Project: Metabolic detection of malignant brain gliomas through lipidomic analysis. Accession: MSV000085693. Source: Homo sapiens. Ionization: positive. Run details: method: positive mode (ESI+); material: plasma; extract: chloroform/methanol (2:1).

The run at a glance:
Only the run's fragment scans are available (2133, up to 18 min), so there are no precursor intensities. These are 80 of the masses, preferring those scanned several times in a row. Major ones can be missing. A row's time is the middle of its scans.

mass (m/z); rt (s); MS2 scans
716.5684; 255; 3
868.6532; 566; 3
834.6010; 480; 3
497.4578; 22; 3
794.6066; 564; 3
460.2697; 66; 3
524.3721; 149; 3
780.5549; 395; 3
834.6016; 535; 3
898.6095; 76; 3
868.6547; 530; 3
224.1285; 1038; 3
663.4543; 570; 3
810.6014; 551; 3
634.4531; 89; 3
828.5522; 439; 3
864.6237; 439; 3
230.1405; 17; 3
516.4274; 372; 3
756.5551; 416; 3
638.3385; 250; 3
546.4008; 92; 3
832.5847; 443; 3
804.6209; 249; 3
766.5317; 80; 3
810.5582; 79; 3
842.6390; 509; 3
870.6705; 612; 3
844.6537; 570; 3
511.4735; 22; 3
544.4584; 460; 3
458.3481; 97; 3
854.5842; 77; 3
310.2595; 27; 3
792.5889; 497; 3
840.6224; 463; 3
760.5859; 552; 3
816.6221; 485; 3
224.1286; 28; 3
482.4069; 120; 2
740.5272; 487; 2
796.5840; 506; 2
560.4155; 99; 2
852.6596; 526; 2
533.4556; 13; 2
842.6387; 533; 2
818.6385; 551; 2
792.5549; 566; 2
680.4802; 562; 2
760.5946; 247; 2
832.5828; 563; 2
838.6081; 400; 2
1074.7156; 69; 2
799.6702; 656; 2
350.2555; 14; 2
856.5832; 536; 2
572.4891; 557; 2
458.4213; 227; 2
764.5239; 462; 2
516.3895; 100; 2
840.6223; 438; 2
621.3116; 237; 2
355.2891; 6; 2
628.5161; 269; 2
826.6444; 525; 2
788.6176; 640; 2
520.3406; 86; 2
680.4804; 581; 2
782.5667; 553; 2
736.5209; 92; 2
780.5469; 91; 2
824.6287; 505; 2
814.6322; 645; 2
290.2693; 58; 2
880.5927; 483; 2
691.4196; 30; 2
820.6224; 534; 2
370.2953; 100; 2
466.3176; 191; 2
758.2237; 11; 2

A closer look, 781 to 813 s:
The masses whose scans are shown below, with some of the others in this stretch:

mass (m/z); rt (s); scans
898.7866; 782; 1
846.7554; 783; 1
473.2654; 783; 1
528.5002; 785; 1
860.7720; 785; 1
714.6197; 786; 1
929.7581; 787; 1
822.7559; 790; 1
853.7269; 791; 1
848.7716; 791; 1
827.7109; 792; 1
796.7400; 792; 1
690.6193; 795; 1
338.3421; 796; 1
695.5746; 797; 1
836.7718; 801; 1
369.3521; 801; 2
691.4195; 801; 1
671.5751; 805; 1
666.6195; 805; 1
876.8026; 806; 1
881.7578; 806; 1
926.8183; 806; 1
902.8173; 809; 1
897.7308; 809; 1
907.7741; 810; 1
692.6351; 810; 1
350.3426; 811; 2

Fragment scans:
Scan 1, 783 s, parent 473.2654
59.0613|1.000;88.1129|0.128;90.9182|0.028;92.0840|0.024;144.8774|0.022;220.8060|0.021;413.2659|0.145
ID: Small ions: 88.1129 C5H14N+, 59.0613 C2H7N2+. Candidate ion formulas, none certain: C26H37N2O6+, score 0.47.

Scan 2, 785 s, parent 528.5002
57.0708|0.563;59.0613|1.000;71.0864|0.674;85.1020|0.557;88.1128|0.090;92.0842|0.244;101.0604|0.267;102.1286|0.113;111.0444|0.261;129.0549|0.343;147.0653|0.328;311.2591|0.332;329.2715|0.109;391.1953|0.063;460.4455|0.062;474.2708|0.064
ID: Likely formula C32H62O4 ([M+NH4]+, ion C32H66NO4+). Class: Fatty Acyls.
Annotated peaks: 57.0708 C4H9+ | 71.0864 C5H11+ | 85.1020 C6H13+ | 101.0604 C5H9O2+ | 111.0444 C6H7O2+ | 129.0549 C6H9O3+ | 147.0653 C6H11O4+ | 329.2715 C19H37O4+
Ranked candidates for C32H62O4 [M+NH4]+: 0.16 bis(11-methyldodecyl) hexanedioate, CC(C)CCCCCCCCCCOC(=O)CCCCC(=O)OCCCCCCCCCCC(C)C | 0.12 ditridecyl hexanedioate, CCCCCCCCCCCCCOC(=O)CCCCC(=O)OCCCCCCCCCCCCC | 0.72 other

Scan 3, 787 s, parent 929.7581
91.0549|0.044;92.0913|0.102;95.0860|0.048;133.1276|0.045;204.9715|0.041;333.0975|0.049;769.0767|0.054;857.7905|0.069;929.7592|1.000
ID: Tentative composition C59H102NaO6+. A better scan would help confirm this.

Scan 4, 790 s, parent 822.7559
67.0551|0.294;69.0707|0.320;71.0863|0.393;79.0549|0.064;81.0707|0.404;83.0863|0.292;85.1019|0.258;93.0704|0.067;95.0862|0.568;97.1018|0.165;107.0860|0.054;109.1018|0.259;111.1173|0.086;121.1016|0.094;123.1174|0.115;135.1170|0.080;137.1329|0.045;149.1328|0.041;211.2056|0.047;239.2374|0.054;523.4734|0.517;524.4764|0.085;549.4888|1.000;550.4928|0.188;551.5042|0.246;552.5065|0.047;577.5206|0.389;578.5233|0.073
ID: Lipid: TG 48:1 (C51H96O6, [M+NH4]+).
Annotated peaks: 67.0551 C5H7+ | 69.0707 C5H9+ | 71.0863 C5H11+ | 79.0549 C6H7+ | 81.0707 C6H9+ | 83.0863 C6H11+ | 85.1019 C6H13+ | 93.0704 C7H9+ | 95.0862 C7H11+ | 97.1018 C7H13+ | 107.0860 C8H11+ | 109.1018 C8H13+ | 111.1173 C8H15+ | 121.1016 C9H13+ | 123.1174 C9H15+ | 135.1170 C10H15+ | 137.1329 C10H17+ | 149.1328 C11H17+ | 239.2374 C16H31O+ | 523.4734 C33H63O4+ | 577.5206 C37H69O4+

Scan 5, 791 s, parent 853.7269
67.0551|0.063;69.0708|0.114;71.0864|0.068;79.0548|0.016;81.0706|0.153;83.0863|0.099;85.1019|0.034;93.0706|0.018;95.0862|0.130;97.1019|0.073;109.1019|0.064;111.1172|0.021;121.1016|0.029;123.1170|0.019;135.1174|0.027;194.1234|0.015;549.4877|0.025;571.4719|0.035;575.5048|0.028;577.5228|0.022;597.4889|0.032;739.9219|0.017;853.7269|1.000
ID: Likely formula C53H98O6 ([M+Na]+, ion C53H98NaO6+). Class: Glycerolipids.
Annotated peaks: 67.0551 C5H7+ | 69.0708 C5H9+ | 71.0864 C5H11+ | 79.0548 C6H7+ | 81.0706 C6H9+ | 83.0863 C6H11+ | 85.1019 C6H13+ | 93.0706 C7H9+ | 95.0862 C7H11+ | 97.1019 C7H13+ | 109.1019 C8H13+ | 111.1172 C8H15+ | 121.1016 C9H13+ | 123.1170 C9H15+ | 135.1174 C10H15+ | 549.4877 C33H66NaO4+ | 571.4719 C35H64NaO4+ | 577.5228 C37H69O4+ | 597.4889 C37H66NaO4+ | 853.7269 C53H98NaO6+ precursor

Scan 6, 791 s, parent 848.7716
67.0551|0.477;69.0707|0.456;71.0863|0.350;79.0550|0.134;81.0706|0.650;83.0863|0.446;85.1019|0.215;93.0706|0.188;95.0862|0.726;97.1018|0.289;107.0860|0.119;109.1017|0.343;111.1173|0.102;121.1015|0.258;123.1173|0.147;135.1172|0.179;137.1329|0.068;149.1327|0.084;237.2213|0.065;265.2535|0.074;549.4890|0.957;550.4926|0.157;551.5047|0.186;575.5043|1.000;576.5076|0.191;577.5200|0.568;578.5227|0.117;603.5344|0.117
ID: Elutes with scan 5, and the two masses fit one molecule, C53H98O6, as [M+Na]+ there and [M+NH4]+ here. [M+NH4]+ of TG 50:2, C53H98O6 (rule-based lipid annotation).
Annotated peaks: 67.0551 C5H7+ | 69.0707 C5H9+ | 71.0863 C5H11+ | 79.0550 C6H7+ | 81.0706 C6H9+ | 83.0863 C6H11+ | 85.1019 C6H13+ | 93.0706 C7H9+ | 95.0862 C7H11+ | 97.1018 C7H13+ | 107.0860 C8H11+ | 109.1017 C8H13+ | 111.1173 C8H15+ | 121.1015 C9H13+ | 123.1173 C9H15+ | 135.1172 C10H15+ | 137.1329 C10H17+ | 149.1327 C11H17+ | 265.2535 C18H33O+ | 549.4890 C35H65O4+ | 551.5047 C35H67O4+

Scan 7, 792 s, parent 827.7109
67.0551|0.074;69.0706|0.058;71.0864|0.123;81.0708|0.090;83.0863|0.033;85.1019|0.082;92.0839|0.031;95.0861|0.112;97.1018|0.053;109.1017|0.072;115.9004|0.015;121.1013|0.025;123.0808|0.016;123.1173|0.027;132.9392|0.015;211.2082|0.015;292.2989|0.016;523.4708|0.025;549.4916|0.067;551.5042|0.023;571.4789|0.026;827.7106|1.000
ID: Comes out with scan 4, and together they fit one molecule, C51H96O6, as [M+NH4]+ there and [M+Na]+ here. That would make the ion C51H96NaO6+.
Annotated peaks: 67.0551 C5H7+ | 69.0706 C5H9+ | 71.0864 C5H11+ | 81.0708 C6H9+ | 83.0863 C6H11+ | 85.1019 C6H13+ | 95.0861 C7H11+ | 97.1018 C7H13+ | 109.1017 C8H13+ | 121.1013 C9H13+ | 123.0808 C8H11O+ | 123.1173 C9H15+ | 523.4708 C31H64NaO4+ | 549.4916 C35H65O4+ | 551.5042 C33H68NaO4+ | 827.7106 C51H96NaO6+ precursor

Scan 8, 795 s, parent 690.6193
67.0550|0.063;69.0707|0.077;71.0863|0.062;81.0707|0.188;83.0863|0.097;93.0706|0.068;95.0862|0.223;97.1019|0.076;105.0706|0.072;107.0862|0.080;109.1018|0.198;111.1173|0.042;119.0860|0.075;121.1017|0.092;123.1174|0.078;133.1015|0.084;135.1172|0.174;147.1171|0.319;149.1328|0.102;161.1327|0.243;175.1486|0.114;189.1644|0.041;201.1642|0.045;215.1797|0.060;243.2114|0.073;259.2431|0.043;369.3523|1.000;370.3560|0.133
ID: [M+NH4]+ of CE 20:4, C47H76O2 (rule-based lipid annotation).
Annotated peaks: 67.0550 C5H7+ | 69.0707 C5H9+ | 71.0863 C5H11+ | 81.0707 C6H9+ | 83.0863 C6H11+ | 93.0706 C7H9+ | 95.0862 C7H11+ | 97.1019 C7H13+ | 105.0706 C8H9+ | 107.0862 C8H11+ | 109.1018 C8H13+ | 111.1173 C8H15+ | 119.0860 C9H11+ | 121.1017 C9H13+ | 123.1174 C9H15+ | 133.1015 C10H13+ | 135.1172 C10H15+ | 147.1171 C11H15+ | 149.1328 C11H17+ | 161.1327 C12H17+ | 175.1486 C13H19+ | 189.1644 C14H21+ | 201.1642 C15H21+ | 215.1797 C16H23+ | 243.2114 C18H27+ | 259.2431 C19H31+

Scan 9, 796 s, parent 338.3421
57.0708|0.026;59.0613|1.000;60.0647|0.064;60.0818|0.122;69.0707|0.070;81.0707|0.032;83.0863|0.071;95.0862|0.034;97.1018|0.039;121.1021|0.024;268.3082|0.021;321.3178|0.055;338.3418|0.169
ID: Tentative composition C22H44NO+. The call may need more than this one scan. Much of the strong signal is not assigned to this ion.

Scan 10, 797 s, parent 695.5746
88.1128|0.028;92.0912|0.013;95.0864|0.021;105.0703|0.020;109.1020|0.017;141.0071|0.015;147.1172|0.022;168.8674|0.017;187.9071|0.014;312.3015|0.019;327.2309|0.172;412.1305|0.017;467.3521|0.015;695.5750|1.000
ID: Appears at about the same time as scan 8, and the two masses fit one molecule, C47H76O2, as [M+NH4]+ there and [M+Na]+ here. A weak lead: CE 20:4, C47H76O2, [M+Na]+. A better scan would help confirm this.
Annotated peaks: 95.0864 C7H11+ | 105.0703 C8H9+ | 109.1020 C8H13+ | 147.1172 C11H15+ | 327.2309 C20H32NaO2+ | 695.5750 C47H76NaO2+ precursor

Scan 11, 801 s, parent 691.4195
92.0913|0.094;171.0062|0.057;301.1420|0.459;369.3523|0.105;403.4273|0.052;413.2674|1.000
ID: Tentative composition C40H60NaO8+.
Annotated peaks: 301.1420 C16H22NaO4+ | 413.2674 C24H38NaO4+

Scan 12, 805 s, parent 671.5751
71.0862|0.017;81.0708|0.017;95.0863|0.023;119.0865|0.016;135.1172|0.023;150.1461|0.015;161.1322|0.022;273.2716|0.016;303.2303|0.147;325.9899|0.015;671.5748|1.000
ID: Likely the lipid CE 18:2 (C45H76O2, [M+Na]+). A better scan would help confirm this.
Annotated peaks: 71.0862 C5H11+ | 81.0708 C6H9+ | 95.0863 C7H11+ | 119.0865 C9H11+ | 135.1172 C10H15+ | 303.2303 C18H32NaO2+ | 671.5748 C45H76NaO2+ precursor

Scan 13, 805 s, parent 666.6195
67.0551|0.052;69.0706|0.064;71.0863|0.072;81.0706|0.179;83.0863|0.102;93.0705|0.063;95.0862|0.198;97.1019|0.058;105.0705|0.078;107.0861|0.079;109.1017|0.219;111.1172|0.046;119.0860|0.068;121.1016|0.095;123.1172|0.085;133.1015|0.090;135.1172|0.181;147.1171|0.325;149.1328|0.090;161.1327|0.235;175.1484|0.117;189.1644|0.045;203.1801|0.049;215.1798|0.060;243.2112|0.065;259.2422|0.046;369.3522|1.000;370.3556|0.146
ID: Comes out with scan 12, and the two masses fit one molecule, C45H76O2, as [M+Na]+ there and [M+NH4]+ here. Level 3: CE 18:2 | C45H76O2 | [M+NH4]+.
Annotated peaks: 67.0551 C5H7+ | 69.0706 C5H9+ | 71.0863 C5H11+ | 81.0706 C6H9+ | 83.0863 C6H11+ | 93.0705 C7H9+ | 95.0862 C7H11+ | 97.1019 C7H13+ | 105.0705 C8H9+ | 107.0861 C8H11+ | 109.1017 C8H13+ | 111.1172 C8H15+ | 119.0860 C9H11+ | 121.1016 C9H13+ | 123.1172 C9H15+ | 133.1015 C10H13+ | 135.1172 C10H15+ | 147.1171 C11H15+ | 149.1328 C11H17+ | 161.1327 C12H17+ | 175.1484 C13H19+ | 189.1644 C14H21+ | 203.1801 C15H23+ | 215.1798 C16H23+ | 243.2112 C18H27+

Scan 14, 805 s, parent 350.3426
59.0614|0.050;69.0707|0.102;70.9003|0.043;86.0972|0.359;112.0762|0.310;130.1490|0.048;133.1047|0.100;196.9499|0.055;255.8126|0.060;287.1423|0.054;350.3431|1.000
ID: Likely formula C23H43NO ([M+H]+, ion C23H44NO+). Class: Piperidines.
Annotated peaks: 69.0707 C5H9+ | 86.0972 C5H12N+ | 112.0762 C6H10NO+ | 350.3431 C23H44NO+ precursor

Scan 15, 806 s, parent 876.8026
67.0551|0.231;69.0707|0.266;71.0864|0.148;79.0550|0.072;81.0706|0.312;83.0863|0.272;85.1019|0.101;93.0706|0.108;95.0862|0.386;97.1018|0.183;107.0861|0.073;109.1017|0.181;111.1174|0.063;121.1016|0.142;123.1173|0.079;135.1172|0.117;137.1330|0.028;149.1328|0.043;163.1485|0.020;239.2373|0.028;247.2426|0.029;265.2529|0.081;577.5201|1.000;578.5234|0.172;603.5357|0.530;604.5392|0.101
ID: triacylglycerol; TG 52:2; C55H102O6; [M+NH4]+. Sum composition; the individual chains are not resolved.
Annotated peaks: 67.0551 C5H7+ | 69.0707 C5H9+ | 71.0864 C5H11+ | 79.0550 C6H7+ | 81.0706 C6H9+ | 83.0863 C6H11+ | 85.1019 C6H13+ | 93.0706 C7H9+ | 95.0862 C7H11+ | 97.1018 C7H13+ | 107.0861 C8H11+ | 109.1017 C8H13+ | 111.1174 C8H15+ | 121.1016 C9H13+ | 123.1173 C9H15+ | 135.1172 C10H15+ | 149.1328 C11H17+

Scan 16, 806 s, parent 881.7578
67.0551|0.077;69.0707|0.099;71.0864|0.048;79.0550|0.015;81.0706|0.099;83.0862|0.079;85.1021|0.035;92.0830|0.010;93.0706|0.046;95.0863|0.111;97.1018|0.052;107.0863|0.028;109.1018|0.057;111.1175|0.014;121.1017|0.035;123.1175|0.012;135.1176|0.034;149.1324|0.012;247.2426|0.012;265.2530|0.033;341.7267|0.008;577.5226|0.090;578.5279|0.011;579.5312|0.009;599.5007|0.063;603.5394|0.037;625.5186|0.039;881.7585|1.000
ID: Comes out with scan 15, and the two masses fit one molecule, C55H102O6, as [M+NH4]+ there and [M+Na]+ here. So this ion is probably C55H102NaO6+.
Annotated peaks: 67.0551 C5H7+ | 69.0707 C5H9+ | 71.0864 C5H11+ | 79.0550 C6H7+ | 81.0706 C6H9+ | 83.0862 C6H11+ | 85.1021 C6H13+ | 93.0706 C7H9+ | 95.0863 C7H11+ | 97.1018 C7H13+ | 107.0863 C8H11+ | 109.1018 C8H13+ | 111.1175 C8H15+ | 121.1017 C9H13+ | 123.1175 C9H15+ | 135.1176 C10H15+ | 149.1324 C11H17+ | 247.2426 C18H31+ | 577.5226 C37H69O4+ | 603.5394 C39H71O4+ | 625.5186 C39H70NaO4+ | 881.7585 C55H102NaO6+ precursor

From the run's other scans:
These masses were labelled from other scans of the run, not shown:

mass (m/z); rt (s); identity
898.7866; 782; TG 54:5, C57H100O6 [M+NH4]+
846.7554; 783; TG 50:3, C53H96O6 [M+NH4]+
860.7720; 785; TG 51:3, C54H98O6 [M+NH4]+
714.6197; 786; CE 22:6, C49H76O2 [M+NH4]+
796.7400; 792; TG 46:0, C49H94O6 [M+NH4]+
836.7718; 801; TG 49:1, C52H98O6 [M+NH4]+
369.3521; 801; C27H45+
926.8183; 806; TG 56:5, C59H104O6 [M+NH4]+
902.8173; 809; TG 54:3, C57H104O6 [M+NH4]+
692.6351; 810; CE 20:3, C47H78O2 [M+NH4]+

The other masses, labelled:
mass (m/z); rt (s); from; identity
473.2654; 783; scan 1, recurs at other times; unlabelled (perhaps background, or a peak's tail)
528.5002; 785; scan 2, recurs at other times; probably C32H62O4 [M+NH4]+ (perhaps background, or a peak's tail)
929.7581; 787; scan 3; tentatively C59H102NaO6+
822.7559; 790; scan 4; TG 48:1, C51H96O6 [M+NH4]+
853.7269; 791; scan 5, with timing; probably [M+Na]+ of the molecule that gives 848.7716 (TG 50:2)
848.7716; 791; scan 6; TG 50:2, C53H98O6 [M+NH4]+
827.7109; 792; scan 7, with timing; probably [M+Na]+ of the molecule that gives 822.7559 (TG 48:1)
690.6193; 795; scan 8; CE 20:4, C47H76O2 [M+NH4]+
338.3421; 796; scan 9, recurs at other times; tentatively C22H44NO+ (the spectrum may be mixed) (perhaps background, or a peak's tail)
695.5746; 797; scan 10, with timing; probably [M+Na]+ of the molecule that gives 690.6193 (CE 20:4)
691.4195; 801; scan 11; tentatively C40H60NaO8+
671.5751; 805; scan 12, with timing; probably [M+Na]+ of the molecule that gives 666.6195 (CE 18:2)
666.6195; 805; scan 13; CE 18:2, C45H76O2 [M+NH4]+
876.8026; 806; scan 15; TG 52:2, C55H102O6 [M+NH4]+
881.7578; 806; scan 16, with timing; probably [M+Na]+ of the molecule that gives 876.8026 (TG 52:2)
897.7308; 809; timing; probably [M+K]+ of the molecule that gives 876.8026 (TG 52:2)
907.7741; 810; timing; probably [M+Na]+ of the molecule that gives 902.8173 (TG 54:3)
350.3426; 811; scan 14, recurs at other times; probably C23H43NO [M+H]+ (perhaps background, or a peak's tail)

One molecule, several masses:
- At 790 s, 2 masses probably come from one molecule, TG 48:1 (C51H96O6): 822.7559 [M+NH4]+ and 827.7109 [M+Na]+.
- At 791 s, 2 masses probably come from one molecule, TG 50:2 (C53H98O6): 848.7716 [M+NH4]+ and 853.7269 [M+Na]+.
- At 795 s, 2 masses probably come from one molecule, CE 20:4 (C47H76O2): 690.6193 [M+NH4]+ and 695.5746 [M+Na]+.
- At 805 s, 2 masses probably come from one molecule, CE 18:2 (C45H76O2): 666.6195 [M+NH4]+ and 671.5751 [M+Na]+.
- At 806 s, 3 masses probably come from one molecule, TG 52:2 (C55H102O6): 876.8026 [M+NH4]+, 881.7578 [M+Na]+ and 897.7308 [M+K]+.
- At 809 s, 2 masses probably come from one molecule, TG 54:3 (C57H104O6): 902.8173 [M+NH4]+ and 907.7741 [M+Na]+.